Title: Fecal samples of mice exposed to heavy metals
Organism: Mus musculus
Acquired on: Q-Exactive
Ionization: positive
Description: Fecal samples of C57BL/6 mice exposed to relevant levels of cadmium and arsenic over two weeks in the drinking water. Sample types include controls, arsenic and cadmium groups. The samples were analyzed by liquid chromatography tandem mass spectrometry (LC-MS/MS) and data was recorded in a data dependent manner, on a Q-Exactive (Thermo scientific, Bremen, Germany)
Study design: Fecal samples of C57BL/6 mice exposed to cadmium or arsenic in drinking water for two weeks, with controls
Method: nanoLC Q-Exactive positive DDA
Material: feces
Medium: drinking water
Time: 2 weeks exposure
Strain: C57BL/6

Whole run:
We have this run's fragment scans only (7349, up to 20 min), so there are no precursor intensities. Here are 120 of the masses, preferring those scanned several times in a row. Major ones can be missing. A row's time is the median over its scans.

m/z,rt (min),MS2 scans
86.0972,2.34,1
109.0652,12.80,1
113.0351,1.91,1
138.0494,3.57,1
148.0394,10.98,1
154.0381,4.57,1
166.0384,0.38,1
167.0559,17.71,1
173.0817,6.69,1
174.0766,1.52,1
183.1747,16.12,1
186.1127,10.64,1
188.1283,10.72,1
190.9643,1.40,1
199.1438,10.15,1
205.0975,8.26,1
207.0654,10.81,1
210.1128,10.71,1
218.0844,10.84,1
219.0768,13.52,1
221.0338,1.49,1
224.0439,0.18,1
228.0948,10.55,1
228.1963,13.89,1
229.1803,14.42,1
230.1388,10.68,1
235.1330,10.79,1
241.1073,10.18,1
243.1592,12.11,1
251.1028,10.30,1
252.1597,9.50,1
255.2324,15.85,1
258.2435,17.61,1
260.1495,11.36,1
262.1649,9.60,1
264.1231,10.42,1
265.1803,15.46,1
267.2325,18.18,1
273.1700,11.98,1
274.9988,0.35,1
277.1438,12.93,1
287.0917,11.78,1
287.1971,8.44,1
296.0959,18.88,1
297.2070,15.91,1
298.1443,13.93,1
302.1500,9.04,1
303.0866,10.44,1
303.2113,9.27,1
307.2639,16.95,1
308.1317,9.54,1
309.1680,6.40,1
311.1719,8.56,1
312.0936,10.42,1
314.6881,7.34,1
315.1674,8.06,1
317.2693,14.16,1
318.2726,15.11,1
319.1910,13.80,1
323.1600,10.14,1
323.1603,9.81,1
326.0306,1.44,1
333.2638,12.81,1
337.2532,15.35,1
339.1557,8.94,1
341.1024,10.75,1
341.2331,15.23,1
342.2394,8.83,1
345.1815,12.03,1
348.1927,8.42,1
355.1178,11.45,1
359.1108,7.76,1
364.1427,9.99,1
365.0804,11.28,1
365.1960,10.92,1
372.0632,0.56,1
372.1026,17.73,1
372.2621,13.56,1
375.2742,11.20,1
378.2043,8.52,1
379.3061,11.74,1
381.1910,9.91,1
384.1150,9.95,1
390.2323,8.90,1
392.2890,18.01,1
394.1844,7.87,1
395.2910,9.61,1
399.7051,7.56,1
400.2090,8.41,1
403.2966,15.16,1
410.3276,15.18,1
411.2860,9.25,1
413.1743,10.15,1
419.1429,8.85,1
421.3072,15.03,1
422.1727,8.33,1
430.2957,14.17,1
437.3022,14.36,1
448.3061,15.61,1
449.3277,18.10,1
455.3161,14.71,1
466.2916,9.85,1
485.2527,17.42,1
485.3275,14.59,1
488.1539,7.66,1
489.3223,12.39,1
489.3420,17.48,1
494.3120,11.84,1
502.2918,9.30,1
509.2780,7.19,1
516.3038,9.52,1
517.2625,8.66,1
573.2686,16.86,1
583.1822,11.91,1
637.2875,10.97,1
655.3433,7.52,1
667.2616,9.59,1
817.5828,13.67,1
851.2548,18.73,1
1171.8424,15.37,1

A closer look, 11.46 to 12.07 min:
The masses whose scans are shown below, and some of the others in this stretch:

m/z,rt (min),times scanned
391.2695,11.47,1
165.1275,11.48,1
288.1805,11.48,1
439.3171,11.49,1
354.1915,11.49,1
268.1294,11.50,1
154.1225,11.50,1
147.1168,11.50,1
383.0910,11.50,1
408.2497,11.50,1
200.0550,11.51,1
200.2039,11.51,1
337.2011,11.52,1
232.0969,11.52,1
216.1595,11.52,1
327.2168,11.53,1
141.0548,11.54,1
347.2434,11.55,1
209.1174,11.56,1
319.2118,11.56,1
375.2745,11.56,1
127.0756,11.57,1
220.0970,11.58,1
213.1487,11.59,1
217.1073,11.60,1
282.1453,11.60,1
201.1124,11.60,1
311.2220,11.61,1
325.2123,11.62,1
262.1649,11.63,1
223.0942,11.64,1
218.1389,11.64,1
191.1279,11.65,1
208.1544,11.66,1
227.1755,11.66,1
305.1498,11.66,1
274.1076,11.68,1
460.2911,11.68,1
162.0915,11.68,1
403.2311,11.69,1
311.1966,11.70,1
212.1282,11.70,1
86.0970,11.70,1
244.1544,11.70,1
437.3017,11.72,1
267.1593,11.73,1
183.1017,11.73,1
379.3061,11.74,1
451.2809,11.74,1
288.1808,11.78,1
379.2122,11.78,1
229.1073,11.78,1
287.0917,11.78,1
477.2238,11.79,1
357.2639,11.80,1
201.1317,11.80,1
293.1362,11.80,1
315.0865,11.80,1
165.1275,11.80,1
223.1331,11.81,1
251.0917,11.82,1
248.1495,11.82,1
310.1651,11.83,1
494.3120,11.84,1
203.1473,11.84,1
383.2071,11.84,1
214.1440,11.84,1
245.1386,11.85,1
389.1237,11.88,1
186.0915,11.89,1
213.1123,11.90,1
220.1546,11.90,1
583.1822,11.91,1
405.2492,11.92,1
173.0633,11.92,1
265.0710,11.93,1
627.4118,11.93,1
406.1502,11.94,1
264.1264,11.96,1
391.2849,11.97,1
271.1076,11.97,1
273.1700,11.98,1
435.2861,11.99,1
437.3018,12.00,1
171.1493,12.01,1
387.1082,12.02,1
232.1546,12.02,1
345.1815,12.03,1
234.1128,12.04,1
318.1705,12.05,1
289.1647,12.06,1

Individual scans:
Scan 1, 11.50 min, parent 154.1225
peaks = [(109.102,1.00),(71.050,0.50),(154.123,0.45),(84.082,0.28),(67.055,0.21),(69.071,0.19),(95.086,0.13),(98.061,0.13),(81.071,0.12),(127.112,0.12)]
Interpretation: Composition C9H16NO+; not identified further.
Annotated peaks: 67.055 = C5H7+ (C4H9NO lost); 69.071 = C5H9+ (C4H7NO lost); 71.050 = C4H7O+ (C5H9N lost); 81.071 = C6H9+ (C3H7NO lost); 84.082 = C5H10N+ (C4H6O lost); 95.086 = C7H11+ (C2H5NO lost); 98.061 = C5H8NO+ (C4H8 lost); 109.102 = C8H13+ (CH3NO lost); 127.112 = C8H15O+ (HCN lost); 154.123 = C9H16NO+ precursor

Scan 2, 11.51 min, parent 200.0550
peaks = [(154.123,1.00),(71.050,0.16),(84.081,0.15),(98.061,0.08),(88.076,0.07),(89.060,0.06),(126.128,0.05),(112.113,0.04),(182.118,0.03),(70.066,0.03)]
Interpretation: Small ions: 98.061 C5H8NO+, 89.060 C4H9O2+, 88.076 C4H10NO+, 71.050 C4H7O+.

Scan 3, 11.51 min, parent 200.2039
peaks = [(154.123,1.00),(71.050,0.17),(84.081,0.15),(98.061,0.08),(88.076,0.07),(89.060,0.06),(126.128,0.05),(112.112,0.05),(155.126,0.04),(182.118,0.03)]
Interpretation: Unassigned.

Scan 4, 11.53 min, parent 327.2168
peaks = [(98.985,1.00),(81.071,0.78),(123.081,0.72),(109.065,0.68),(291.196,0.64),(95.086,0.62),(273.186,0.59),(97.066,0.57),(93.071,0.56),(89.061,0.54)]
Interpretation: C18H31O5+; most likely C18H30O5 as [M+H]+. No structure assigned.
Annotated peaks: 81.071 = C6H9+; 93.071 = C7H9+; 95.086 = C7H11+; 97.066 = C6H9O+; 109.065 = C7H9O+; 123.081 = C8H11O+; 273.186 = C18H25O2+ (3 H2O lost); 291.196 = C18H27O3+ (2 H2O lost)

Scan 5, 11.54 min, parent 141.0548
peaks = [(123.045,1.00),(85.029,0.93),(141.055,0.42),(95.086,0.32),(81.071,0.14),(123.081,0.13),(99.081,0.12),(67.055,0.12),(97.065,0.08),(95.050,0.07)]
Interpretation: Composition C7H9O3+; not identified further.
Annotated peaks: 67.055 = C5H7+ (C2H2O3 lost); 85.029 = C4H5O2+ (C3H4O lost); 95.050 = C6H7O+ (CH2O2 lost); 97.065 = C6H9O+ (CO2 lost); 123.045 = C7H7O2+ (H2O lost); 141.055 = C7H9O3+ precursor

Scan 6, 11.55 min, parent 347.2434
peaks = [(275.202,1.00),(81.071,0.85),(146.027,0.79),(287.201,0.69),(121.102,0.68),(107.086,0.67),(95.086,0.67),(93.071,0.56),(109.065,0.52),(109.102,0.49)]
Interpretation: Small ions: 121.102 C9H13+, 109.102 C8H13+, 109.065 C7H9O+, 107.086 C8H11+, 95.086 C7H11+, 93.071 C7H9+, 81.071 C6H9+.

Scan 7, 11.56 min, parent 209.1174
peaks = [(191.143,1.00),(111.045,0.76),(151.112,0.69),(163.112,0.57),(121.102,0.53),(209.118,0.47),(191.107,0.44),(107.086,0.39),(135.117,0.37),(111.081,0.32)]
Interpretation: Composition C12H17O3+; not identified further.
Annotated peaks: 107.086 = C8H11+; 111.045 = C6H7O2+ (C6H10O lost); 111.081 = C7H11O+ (C5H6O2 lost); 121.102 = C9H13+ (C3H4O3 lost); 135.117 = C10H15+ (C2H2O3 lost); 151.112 = C10H15O+ (C2H2O2 lost); 163.112 = C11H15O+ (CH2O2 lost); 191.107 = C12H15O2+ (H2O lost); 209.118 = C12H17O3+ precursor

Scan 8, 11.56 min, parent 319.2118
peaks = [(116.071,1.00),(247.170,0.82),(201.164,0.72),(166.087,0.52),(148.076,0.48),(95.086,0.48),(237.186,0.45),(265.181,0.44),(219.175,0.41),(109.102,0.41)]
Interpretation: Precursor loses 3 H2O to 265.181. Small ions: 116.071 C5H10NO2+, 109.102 C8H13+, 95.086 C7H11+.

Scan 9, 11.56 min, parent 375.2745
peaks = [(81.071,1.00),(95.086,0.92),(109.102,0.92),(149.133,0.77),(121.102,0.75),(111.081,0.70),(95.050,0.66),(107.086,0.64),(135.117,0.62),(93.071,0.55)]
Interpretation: C20H39O6+; most likely C20H38O6 as [M+H]+. No structure assigned.
Annotated peaks: 81.071 = C6H9+; 93.071 = C7H9+; 95.050 = C6H7O+; 95.086 = C7H11+; 107.086 = C8H11+; 109.102 = C8H13+; 111.081 = C7H11O+; 121.102 = C9H13+; 135.117 = C10H15+; 149.133 = C11H17+

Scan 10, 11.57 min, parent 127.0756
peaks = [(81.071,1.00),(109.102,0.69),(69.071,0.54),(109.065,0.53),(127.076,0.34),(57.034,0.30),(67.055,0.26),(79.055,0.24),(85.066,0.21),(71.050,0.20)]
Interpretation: C7H11O2+; most likely C7H10O2 as [M+H]+. No structure assigned.
Annotated peaks: 57.034 = C3H5O+ (C4H6O lost); 67.055 = C5H7+ (C2H4O2 lost); 69.071 = C5H9+ (C2H2O2 lost); 71.050 = C4H7O+ (C3H4O lost); 79.055 = C6H7+ (CH4O2 lost); 81.071 = C6H9+ (CH2O2 lost); 85.066 = C5H9O+ (C2H2O lost); 109.065 = C7H9O+ (H2O lost); 127.076 = C7H11O2+ precursor

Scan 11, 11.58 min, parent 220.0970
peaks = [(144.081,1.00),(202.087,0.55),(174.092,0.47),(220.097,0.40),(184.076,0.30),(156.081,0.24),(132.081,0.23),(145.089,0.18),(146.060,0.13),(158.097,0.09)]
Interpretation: [M+H]+ of C12H13NO3. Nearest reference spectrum 2-hydroxy-3-(1H-indol-3-yl)butanoic acid, c1cccc2[nH]cc(C(C)C(O)C(=O)O)c12; the fit is partial, so an isomer is as likely. Belongs to Organoheterocyclic compounds > Indoles and derivatives.
Annotated peaks: 132.081 = C9H10N+ (C3H4O3 lost); 144.081 = C10H10N+ (C2H4O3 lost); 145.089 = C10H11N+•; 146.060 = C9H8NO+ (C3H6O2 lost); 156.081 = C11H10N+ (CH2O2 + H2O lost); 158.097 = C11H12N+ (CH2O3 lost); 174.092 = C11H12NO+ (CH2O2 lost); 184.076 = C12H10NO+ (2 H2O lost); 202.087 = C12H12NO2+ (H2O lost); 220.097 = C12H14NO3+ precursor

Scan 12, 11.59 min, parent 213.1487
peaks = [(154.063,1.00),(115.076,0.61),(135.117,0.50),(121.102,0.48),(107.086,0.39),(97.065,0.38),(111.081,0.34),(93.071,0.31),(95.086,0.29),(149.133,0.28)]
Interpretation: Composition C12H21O3+; not identified further.
Annotated peaks: 93.071 = C7H9+; 95.086 = C7H11+; 97.065 = C6H9O+; 107.086 = C8H11+; 111.081 = C7H11O+; 115.076 = C6H11O2+ (C6H10O lost); 121.102 = C9H13+ (C3H8O3 lost); 135.117 = C10H15+ (C2H6O3 lost); 149.133 = C11H17+ (CH2O2 + H2O lost)

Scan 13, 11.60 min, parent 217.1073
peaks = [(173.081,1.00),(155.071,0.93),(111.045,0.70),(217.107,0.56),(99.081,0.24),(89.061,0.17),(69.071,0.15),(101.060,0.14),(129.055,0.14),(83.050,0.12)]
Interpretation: Tentatively Lactone G (AA-DEG), O=C1CCCCC(=O)OCCOCCO1 (C10H16O5, [M+H]+).
Candidates for C10H16O5 [M+H]+, with the chance of each: 0.59 Lactone G (AA-DEG), O=C1CCCCC(=O)OCCOCCO1; 0.41 something else
Annotated peaks: 69.071 = C5H9+; 83.050 = C5H7O+; 89.061 = C4H9O2+; 99.081 = C6H11O+; 101.060 = C5H9O2+; 111.045 = C6H7O2+; 129.055 = C6H9O3+ (C4H8O2 lost); 155.071 = C8H11O3+ (C2H6O2 lost); 173.081 = C8H13O4+ (C2H4O lost); 217.107 = C10H17O5+ precursor

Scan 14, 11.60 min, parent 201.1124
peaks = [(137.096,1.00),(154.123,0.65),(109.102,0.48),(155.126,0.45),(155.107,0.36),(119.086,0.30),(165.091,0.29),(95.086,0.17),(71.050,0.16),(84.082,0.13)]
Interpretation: Precursor loses 2 H2O to 165.091, CH2O2 to 155.107, CH2O2 + H2O to 137.096. Small ions: 109.102 C8H13+, 95.086 C7H11+, 84.082 C5H10N+, 71.050 C4H7O+.

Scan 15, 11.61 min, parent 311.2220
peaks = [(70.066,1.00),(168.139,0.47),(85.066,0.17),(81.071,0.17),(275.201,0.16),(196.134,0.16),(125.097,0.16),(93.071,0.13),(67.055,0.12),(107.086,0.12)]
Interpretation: Precursor loses 2 H2O to 275.201. Small ions: 107.086 C8H11+, 93.071 C7H9+, 85.066 C5H9O+, 81.071 C6H9+, 70.066 C4H8N+, 67.055 C5H7+. Often a marker: 70.066 (proline immonium); isomers are possible.

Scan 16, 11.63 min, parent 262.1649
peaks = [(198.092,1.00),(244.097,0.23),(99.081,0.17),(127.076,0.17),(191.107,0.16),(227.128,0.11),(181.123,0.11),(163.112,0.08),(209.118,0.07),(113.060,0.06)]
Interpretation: C12H24NO5+; most likely C12H20O5 as [M+NH4]+. No structure assigned. Much of the strong signal is not assigned to this ion.

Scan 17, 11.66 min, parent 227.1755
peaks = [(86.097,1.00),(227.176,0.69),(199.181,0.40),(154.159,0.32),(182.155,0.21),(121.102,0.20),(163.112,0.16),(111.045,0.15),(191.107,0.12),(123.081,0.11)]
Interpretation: C12H23N2O2+; most likely C12H22N2O2 as [M+H]+. No structure assigned. Class: Carboxylic acids and derivatives.
Candidates for C12H22N2O2 [M+H]+, with the chance of each: 0.21 Cyclo(L-leucyl-leucyl), CC(C)CC1NC(=O)C(CC(C)C)NC1=O; 0.12 Cyclo-(Leu-Ile), CCC(C)C1N=C(O)C(CC(C)C)N=C1O; 0.10 cyclo(L-isoleucyl-isoleucyl), CCC(C)C1NC(=O)C(C(C)CC)NC1=O; 0.57 something else
Annotated peaks: 86.097 = C5H12N+; 111.045 = C6H7O2+; 121.102 = C9H13+; 123.081 = C8H11O+; 154.159 = C10H20N+ (C2H3NO2 lost); 163.112 = C11H15O+; 182.155 = C11H20NO+ (CH3NO lost); 199.181 = C11H23N2O+ (CO lost); 227.176 = C12H23N2O2+ precursor

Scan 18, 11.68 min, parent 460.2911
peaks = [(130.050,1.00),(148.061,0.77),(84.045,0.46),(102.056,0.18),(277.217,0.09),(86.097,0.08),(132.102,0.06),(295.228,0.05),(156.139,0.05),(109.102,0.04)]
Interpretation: C23H42NO8+; most likely C23H41NO8 as [M+H]+. No structure assigned. Class: Carboxylic acids and derivatives.
Annotated peaks: 84.045 = C4H6NO+; 86.097 = C5H12N+; 102.056 = C4H8NO2+; 109.102 = C8H13+; 130.050 = C5H8NO3+; 132.102 = C6H14NO2+; 148.061 = C5H10NO4+; 156.139 = C9H18NO+; 277.217 = C18H29O2+; 295.228 = C18H31O3+

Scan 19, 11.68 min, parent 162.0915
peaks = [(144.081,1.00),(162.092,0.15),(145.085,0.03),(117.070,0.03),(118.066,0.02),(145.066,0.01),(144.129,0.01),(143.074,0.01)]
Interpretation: C10H12NO+; most likely C10H11NO as [M+H]+. No structure assigned. Class: Indoles and derivatives.
Candidates for C10H11NO [M+H]+, with the chance of each: 0.32 Indole-3-ethanol, OCCc1c[nH]c2ccccc12; 0.03 2-(2H-isoindol-5-yl)ethanol, OCCc1ccc2c[nH]cc2c1; 0.65 something else
Annotated peaks: 144.081 = C10H10N+ (H2O lost); 162.092 = C10H12NO+ precursor

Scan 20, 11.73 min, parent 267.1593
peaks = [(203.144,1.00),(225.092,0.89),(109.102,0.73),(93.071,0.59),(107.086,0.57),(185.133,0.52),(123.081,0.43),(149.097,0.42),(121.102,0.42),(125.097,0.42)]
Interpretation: C15H23O4+; most likely C15H22O4 as [M+H]+. No structure assigned.
Candidates, with the chance of each: 0.05 2,6,10-trimethyldodeca-2,6,10-trienedioic acid, CC(=CCCC(C)=CC(=O)O)CCC=C(C)C(=O)O as [M+H]+; 0.03 CC(C=CC1(O)C(C)=CC(O)CC1(C)C)=CC(=O)O as [M+H]+; 0.03 Dihydroartemisinin, CC1CCC2C(C)C(O)OC3OC4(C)CCC1C32OO4 as [M+H-H2O]+; 0.89 something else
Annotated peaks: 93.071 = C7H9+; 107.086 = C8H11+; 109.102 = C8H13+; 121.102 = C9H13+; 123.081 = C8H11O+; 125.097 = C8H13O+; 149.097 = C10H13O+; 185.133 = C14H17+; 203.144 = C14H19O+ (CH2O2 + H2O lost)

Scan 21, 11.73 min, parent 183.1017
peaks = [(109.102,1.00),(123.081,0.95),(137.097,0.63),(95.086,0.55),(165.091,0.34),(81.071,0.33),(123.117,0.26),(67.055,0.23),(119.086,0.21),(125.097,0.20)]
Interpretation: Precursor loses H2O to 165.091, CH2O2 to 137.097, C2H4O2 to 123.081, C2H2O3 to 109.102. Small ions: 123.117 C9H15+, 119.086 C9H11+, 109.102 C8H13+, 95.086 C7H11+, 81.071 C6H9+, 67.055 C5H7+.

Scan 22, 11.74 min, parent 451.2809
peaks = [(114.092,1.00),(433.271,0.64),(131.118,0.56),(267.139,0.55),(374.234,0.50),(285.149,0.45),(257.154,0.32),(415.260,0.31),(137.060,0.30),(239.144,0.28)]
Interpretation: C24H39N2O6+; most likely C24H38N2O6 as [M+H]+. No structure assigned.
Annotated peaks: 114.092 = C6H12NO+; 131.118 = C6H15N2O+; 137.060 = C8H9O2+; 239.144 = C17H19O+; 257.154 = C17H21O2+; 374.234 = C22H32NO4+ (C2H7NO2 lost); 415.260 = C24H35N2O4+ (2 H2O lost); 433.271 = C24H37N2O5+ (H2O lost)

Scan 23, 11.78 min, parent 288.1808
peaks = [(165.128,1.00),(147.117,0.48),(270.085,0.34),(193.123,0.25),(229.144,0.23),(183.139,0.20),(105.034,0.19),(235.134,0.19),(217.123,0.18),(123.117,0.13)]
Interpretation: Tentative composition C14H26NO5+.
Annotated peaks: 105.034 = C7H5O+; 123.117 = C9H15+; 147.117 = C11H15+; 165.128 = C11H17O+; 183.139 = C11H19O2+; 193.123 = C12H17O2+; 217.123 = C14H17O2+; 229.144 = C12H21O4+ (C2H5NO lost); 235.134 = C14H19O3+ (2 H2O + NH3 lost)

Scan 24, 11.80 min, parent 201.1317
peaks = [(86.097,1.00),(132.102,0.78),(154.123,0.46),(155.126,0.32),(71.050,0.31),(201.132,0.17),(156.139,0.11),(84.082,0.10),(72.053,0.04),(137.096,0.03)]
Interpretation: Composition C10H18NO3+; not identified further. What was isolated is the M+1 isotope of that ion.

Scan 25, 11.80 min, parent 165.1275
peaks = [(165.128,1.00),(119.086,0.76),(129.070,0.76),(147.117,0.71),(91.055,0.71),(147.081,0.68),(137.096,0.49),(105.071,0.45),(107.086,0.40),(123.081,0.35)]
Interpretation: Precursor loses H2O to 147.117, C2H4 to 137.096, C3H6 to 123.081, C2H6O to 119.086. Small ions: 147.117 C11H15+, 119.086 C9H11+, 107.086 C8H11+, 105.071 C8H9+, 91.055 C7H7+. Often a marker: 91.055 (benzyl or tropylium); isomers are possible.

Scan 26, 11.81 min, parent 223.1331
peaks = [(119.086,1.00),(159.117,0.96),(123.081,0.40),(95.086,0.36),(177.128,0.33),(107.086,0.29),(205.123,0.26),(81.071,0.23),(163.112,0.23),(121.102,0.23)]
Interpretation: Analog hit: parthenolide | C=C1C(=O)OC2C1CCC(C)=CCCC1(C)OC21 | [M+H]+ | delta -26.0157 | -C2H2. Ion C13H19O3+, neutral C13H18O3. The scaffold is a hypothesis.
Annotated peaks: 81.071 = C6H9+; 95.086 = C7H11+; 107.086 = C8H11+; 119.086 = C9H11+; 121.102 = C9H13+; 123.081 = C8H11O+; 159.117 = C12H15+ (CH2O2 + H2O lost); 163.112 = C11H15O+ (C2H4O2 lost); 177.128 = C12H17O+ (CH2O2 lost); 205.123 = C13H17O2+ (H2O lost)

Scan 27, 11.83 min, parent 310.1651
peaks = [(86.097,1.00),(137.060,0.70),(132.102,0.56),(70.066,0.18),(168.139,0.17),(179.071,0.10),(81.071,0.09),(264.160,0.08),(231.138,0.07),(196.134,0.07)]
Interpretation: Composition C16H24NO5+; not identified further. Class: Carboxylic acids and derivatives.
Annotated peaks: 70.066 = C4H8N+; 81.071 = C6H9+; 86.097 = C5H12N+; 132.102 = C6H14NO2+; 137.060 = C8H9O2+; 168.139 = C10H18NO+; 179.071 = C10H11O3+; 196.134 = C11H18NO2+; 231.138 = C15H19O2+ (CH5NO3 lost); 264.160 = C15H22NO3+ (CH2O2 lost)

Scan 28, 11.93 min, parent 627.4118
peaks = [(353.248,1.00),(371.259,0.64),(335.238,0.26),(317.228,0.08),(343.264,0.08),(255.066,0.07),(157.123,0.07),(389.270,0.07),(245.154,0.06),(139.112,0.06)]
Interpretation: C34H59O10+ fits the precursor's mass; [M+H]+ of C34H58O10. Structure not assigned.
Annotated peaks: 139.112 = C9H15O+; 157.123 = C9H17O2+; 245.154 = C16H21O2+; 255.066 = C15H11O4+; 317.228 = C24H29+; 335.238 = C24H31O+; 343.264 = C23H35O2+; 389.270 = C24H37O4+

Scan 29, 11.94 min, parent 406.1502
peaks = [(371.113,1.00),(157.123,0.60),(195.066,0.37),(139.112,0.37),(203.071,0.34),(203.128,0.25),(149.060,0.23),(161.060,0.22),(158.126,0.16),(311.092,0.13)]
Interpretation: C20H24NO8+; most likely C20H20O8 as [M+NH4]+. No structure assigned.
Annotated peaks: 139.112 = C9H15O+; 149.060 = C9H9O2+; 157.123 = C9H17O2+; 161.060 = C10H9O2+; 195.066 = C10H11O4+; 203.071 = C12H11O3+; 203.128 = C10H19O4+; 311.092 = C18H15O5+; 371.113 = C20H19O7+ (H2O + NH3 lost)

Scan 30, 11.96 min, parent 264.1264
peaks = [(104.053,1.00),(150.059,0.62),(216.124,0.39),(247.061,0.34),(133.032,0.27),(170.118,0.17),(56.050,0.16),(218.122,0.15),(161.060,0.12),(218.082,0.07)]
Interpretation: Level 3: related to the [M+H]+ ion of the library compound, CCC(=O)NC(CCSC)C(=O)O, with +C3H6O (+58.0419 Da). Ion C11H22NO4S+, neutral C11H21NO4S. The formula is firmer than the structure.
Annotated peaks: 56.050 = C3H6N+; 104.053 = C4H10NS+; 133.032 = C5H9O2S+; 150.059 = C5H12NO2S+; 170.118 = C9H16NO2+ (C2H6O2S lost); 216.124 = C10H18NO4+ (CH4S lost); 218.122 = C10H20NO2S+ (CH2O2 lost)

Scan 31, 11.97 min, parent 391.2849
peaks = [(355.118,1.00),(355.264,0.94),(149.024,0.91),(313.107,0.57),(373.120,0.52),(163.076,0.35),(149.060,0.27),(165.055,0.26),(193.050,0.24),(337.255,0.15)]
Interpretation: Composition C24H39O4+; not identified further. Class: Steroids and steroid derivatives.
Annotated peaks: 149.024 = C8H5O3+; 149.060 = C9H9O2+; 163.076 = C10H11O2+; 165.055 = C9H9O3+; 193.050 = C10H9O4+; 337.255 = C24H33O+ (3 H2O lost); 355.264 = C24H35O2+ (2 H2O lost)

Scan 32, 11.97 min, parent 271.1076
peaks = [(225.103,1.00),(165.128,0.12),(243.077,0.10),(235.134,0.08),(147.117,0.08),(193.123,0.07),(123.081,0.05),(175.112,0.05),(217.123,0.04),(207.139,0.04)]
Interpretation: C15H15N2O3+; most likely C15H14N2O3 as [M+H]+. No structure assigned.
Annotated peaks: 123.081 = C8H11O+; 175.112 = C12H15O+ (C3N2O2 lost); 225.103 = C14H13N2O+ (CH2O2 lost); 243.077 = C13H11N2O3+ (C2H4 lost)

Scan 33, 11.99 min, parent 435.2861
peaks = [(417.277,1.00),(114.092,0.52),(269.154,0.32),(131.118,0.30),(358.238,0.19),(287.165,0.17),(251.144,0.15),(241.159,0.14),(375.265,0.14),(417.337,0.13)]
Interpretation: Tentative composition C24H39N2O5+.
Annotated peaks: 114.092 = C6H12NO+; 131.118 = C6H15N2O+; 241.159 = C17H21O+; 287.165 = C18H23O3+; 358.238 = C22H32NO3+ (C2H7NO2 lost); 375.265 = C22H35N2O3+ (C2H4O2 lost); 417.277 = C24H37N2O4+ (H2O lost)

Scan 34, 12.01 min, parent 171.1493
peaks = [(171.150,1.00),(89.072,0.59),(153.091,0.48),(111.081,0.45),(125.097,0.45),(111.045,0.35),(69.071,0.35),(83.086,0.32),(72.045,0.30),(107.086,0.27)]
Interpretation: C9H19N2O+; most likely C9H18N2O as [M+H]+. No structure assigned.
Candidates for C9H18N2O [M+H]+, with the chance of each: 0.12 3-Cyclohexyl-1,1-dimethylurea, CN(C)C(=O)NC1CCCCC1; 0.88 something else
Annotated peaks: 69.071 = C5H9+; 72.045 = C3H6NO+ (C6H13N lost); 83.086 = C6H11+ (C3H8N2O lost); 89.072 = C3H9N2O+ (C6H10 lost); 107.086 = C8H11+; 111.081 = C7H11O+ (C2H8N2 lost); 125.097 = C8H13O+ (CH6N2 lost); 171.150 = C9H19N2O+ precursor

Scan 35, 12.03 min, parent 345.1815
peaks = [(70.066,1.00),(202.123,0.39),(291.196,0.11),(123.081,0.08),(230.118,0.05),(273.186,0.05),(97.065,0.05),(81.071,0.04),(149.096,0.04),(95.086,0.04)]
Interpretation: C19H25N2O4+; most likely C19H24N2O4 as [M+H]+. No structure assigned.
Annotated peaks: 70.066 = C4H8N+; 97.065 = C6H9O+; 123.081 = C8H11O+; 202.123 = C13H16NO+; 230.118 = C14H16NO2+; 273.186 = C18H25O2+ (CN2O2 lost)

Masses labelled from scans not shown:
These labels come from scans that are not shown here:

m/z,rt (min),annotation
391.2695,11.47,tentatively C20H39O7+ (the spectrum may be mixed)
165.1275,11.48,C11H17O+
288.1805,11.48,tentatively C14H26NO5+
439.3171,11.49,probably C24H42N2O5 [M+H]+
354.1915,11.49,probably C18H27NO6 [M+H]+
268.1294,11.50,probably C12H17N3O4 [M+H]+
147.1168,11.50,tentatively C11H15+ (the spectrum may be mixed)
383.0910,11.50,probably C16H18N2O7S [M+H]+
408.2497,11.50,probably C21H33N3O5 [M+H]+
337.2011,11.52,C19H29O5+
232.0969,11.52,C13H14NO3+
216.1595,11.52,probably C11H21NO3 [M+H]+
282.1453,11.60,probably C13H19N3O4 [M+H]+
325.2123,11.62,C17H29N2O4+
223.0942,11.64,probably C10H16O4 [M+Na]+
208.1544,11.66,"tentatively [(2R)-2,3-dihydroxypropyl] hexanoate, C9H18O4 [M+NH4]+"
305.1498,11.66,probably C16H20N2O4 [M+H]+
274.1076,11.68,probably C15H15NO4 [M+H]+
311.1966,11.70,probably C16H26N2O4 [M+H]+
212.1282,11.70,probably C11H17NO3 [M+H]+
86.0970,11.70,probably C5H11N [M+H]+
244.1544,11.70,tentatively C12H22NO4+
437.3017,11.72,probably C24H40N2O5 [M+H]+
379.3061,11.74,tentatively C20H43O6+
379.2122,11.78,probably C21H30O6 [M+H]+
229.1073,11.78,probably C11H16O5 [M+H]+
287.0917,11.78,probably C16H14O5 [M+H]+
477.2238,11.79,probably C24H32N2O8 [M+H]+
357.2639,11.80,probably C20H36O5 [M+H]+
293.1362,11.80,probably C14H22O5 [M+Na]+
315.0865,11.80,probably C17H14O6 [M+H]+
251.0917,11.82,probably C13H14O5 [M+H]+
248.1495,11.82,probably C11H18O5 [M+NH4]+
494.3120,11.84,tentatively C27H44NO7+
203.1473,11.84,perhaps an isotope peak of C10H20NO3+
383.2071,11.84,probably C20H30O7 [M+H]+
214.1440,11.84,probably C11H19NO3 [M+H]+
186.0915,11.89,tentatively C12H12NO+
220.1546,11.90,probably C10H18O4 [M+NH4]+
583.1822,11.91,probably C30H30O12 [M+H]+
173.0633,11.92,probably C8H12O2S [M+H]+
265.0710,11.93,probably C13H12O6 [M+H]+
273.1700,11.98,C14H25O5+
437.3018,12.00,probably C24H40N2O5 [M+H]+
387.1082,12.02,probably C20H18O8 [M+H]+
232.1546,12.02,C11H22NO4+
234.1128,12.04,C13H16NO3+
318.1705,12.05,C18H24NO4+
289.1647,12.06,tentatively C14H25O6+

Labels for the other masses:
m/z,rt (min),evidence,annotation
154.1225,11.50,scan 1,C9H16NO+
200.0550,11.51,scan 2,unknown
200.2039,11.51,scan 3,unknown
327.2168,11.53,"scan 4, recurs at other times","probably C18H30O5 [M+H]+ (perhaps background, or a peak's tail)"
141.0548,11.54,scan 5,C7H9O3+
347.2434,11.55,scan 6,unknown
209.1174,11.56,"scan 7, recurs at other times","C12H17O3+ (perhaps background, or a peak's tail)"
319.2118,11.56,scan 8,unknown
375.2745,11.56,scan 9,probably C20H38O6 [M+H]+
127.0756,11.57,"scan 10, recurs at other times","probably C7H10O2 [M+H]+ (perhaps background, or a peak's tail)"
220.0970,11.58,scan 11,"tentatively 2-hydroxy-3-(1H-indol-3-yl)butanoic acid or an isomer, C12H13NO3 [M+H]+"
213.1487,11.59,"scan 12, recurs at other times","C12H21O3+ (perhaps background, or a peak's tail)"
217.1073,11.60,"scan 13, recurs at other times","tentatively Lactone G (AA-DEG), C10H16O5 [M+H]+, usually a lab contaminant (perhaps background, or a peak's tail)"
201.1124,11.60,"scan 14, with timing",probably [M+H]+ of the molecule that gives 223.0942 (C10H16O4)
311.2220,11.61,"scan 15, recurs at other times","unknown (perhaps background, or a peak's tail)"
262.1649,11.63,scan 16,probably C12H20O5 [M+NH4]+ (the spectrum may be mixed)
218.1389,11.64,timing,probably [M+NH4]+ of the molecule that gives 223.0942 (C10H16O4)
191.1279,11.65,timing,"probably [M+H]+ of the molecule that gives 208.1544 (tentatively [(2R)-2,3-dihydroxypropyl] hexanoate)"
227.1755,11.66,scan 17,probably C12H22N2O2 [M+H]+
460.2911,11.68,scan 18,probably C23H41NO8 [M+H]+
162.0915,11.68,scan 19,probably C10H11NO [M+H]+
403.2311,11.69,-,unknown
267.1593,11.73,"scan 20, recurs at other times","probably C15H22O4 [M+H]+ (perhaps background, or a peak's tail)"
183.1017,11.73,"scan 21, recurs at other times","unknown (perhaps background, or a peak's tail)"
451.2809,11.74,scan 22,probably C24H38N2O6 [M+H]+
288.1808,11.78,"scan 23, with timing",probably [M+NH4]+ of the molecule that gives 293.1362 (C14H22O5)
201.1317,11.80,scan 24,perhaps an isotope peak of C10H18NO3+
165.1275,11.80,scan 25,unknown
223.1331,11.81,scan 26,probably C13H18O3 [M+H]+
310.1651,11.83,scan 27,C16H24NO5+
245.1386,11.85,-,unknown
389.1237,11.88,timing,probably [M+H]+ of the molecule that gives 406.1502 (C20H20O8)
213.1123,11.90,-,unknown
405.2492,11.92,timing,probably [2M+H]+ of the molecule that gives 220.1546 (C10H18O4)
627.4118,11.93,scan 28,probably C34H58O10 [M+H]+
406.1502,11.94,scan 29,probably C20H20O8 [M+NH4]+
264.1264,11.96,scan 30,probably C11H21NO4S [M+H]+
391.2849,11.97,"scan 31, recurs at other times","C24H39O4+ (perhaps background, or a peak's tail)"
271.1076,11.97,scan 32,probably C15H14N2O3 [M+H]+
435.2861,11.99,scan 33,tentatively C24H39N2O5+
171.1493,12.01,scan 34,probably C9H18N2O [M+H]+
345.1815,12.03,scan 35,probably C19H24N2O4 [M+H]+

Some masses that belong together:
- At 11.64 min, 3 masses probably come from one molecule, C10H16O4: 223.0942 [M+Na]+, 201.1124 [M+H]+ and 218.1389 [M+NH4]+.
- At 11.66 min, 2 masses probably come from one molecule, tentatively [(2R)-2,3-dihydroxypropyl] hexanoate (C9H18O4): 208.1544 [M+NH4]+ and 191.1279 [M+H]+.
- At 11.80 min, 2 masses probably come from one molecule, C14H22O5: 293.1362 [M+Na]+ and 288.1808 [M+NH4]+.
- At 11.90 min, 2 masses probably come from one molecule, C10H18O4: 220.1546 [M+NH4]+ and 405.2492 [2M+H]+.
- At 11.94 min, 2 masses probably come from one molecule, C20H20O8: 406.1502 [M+NH4]+ and 389.1237 [M+H]+.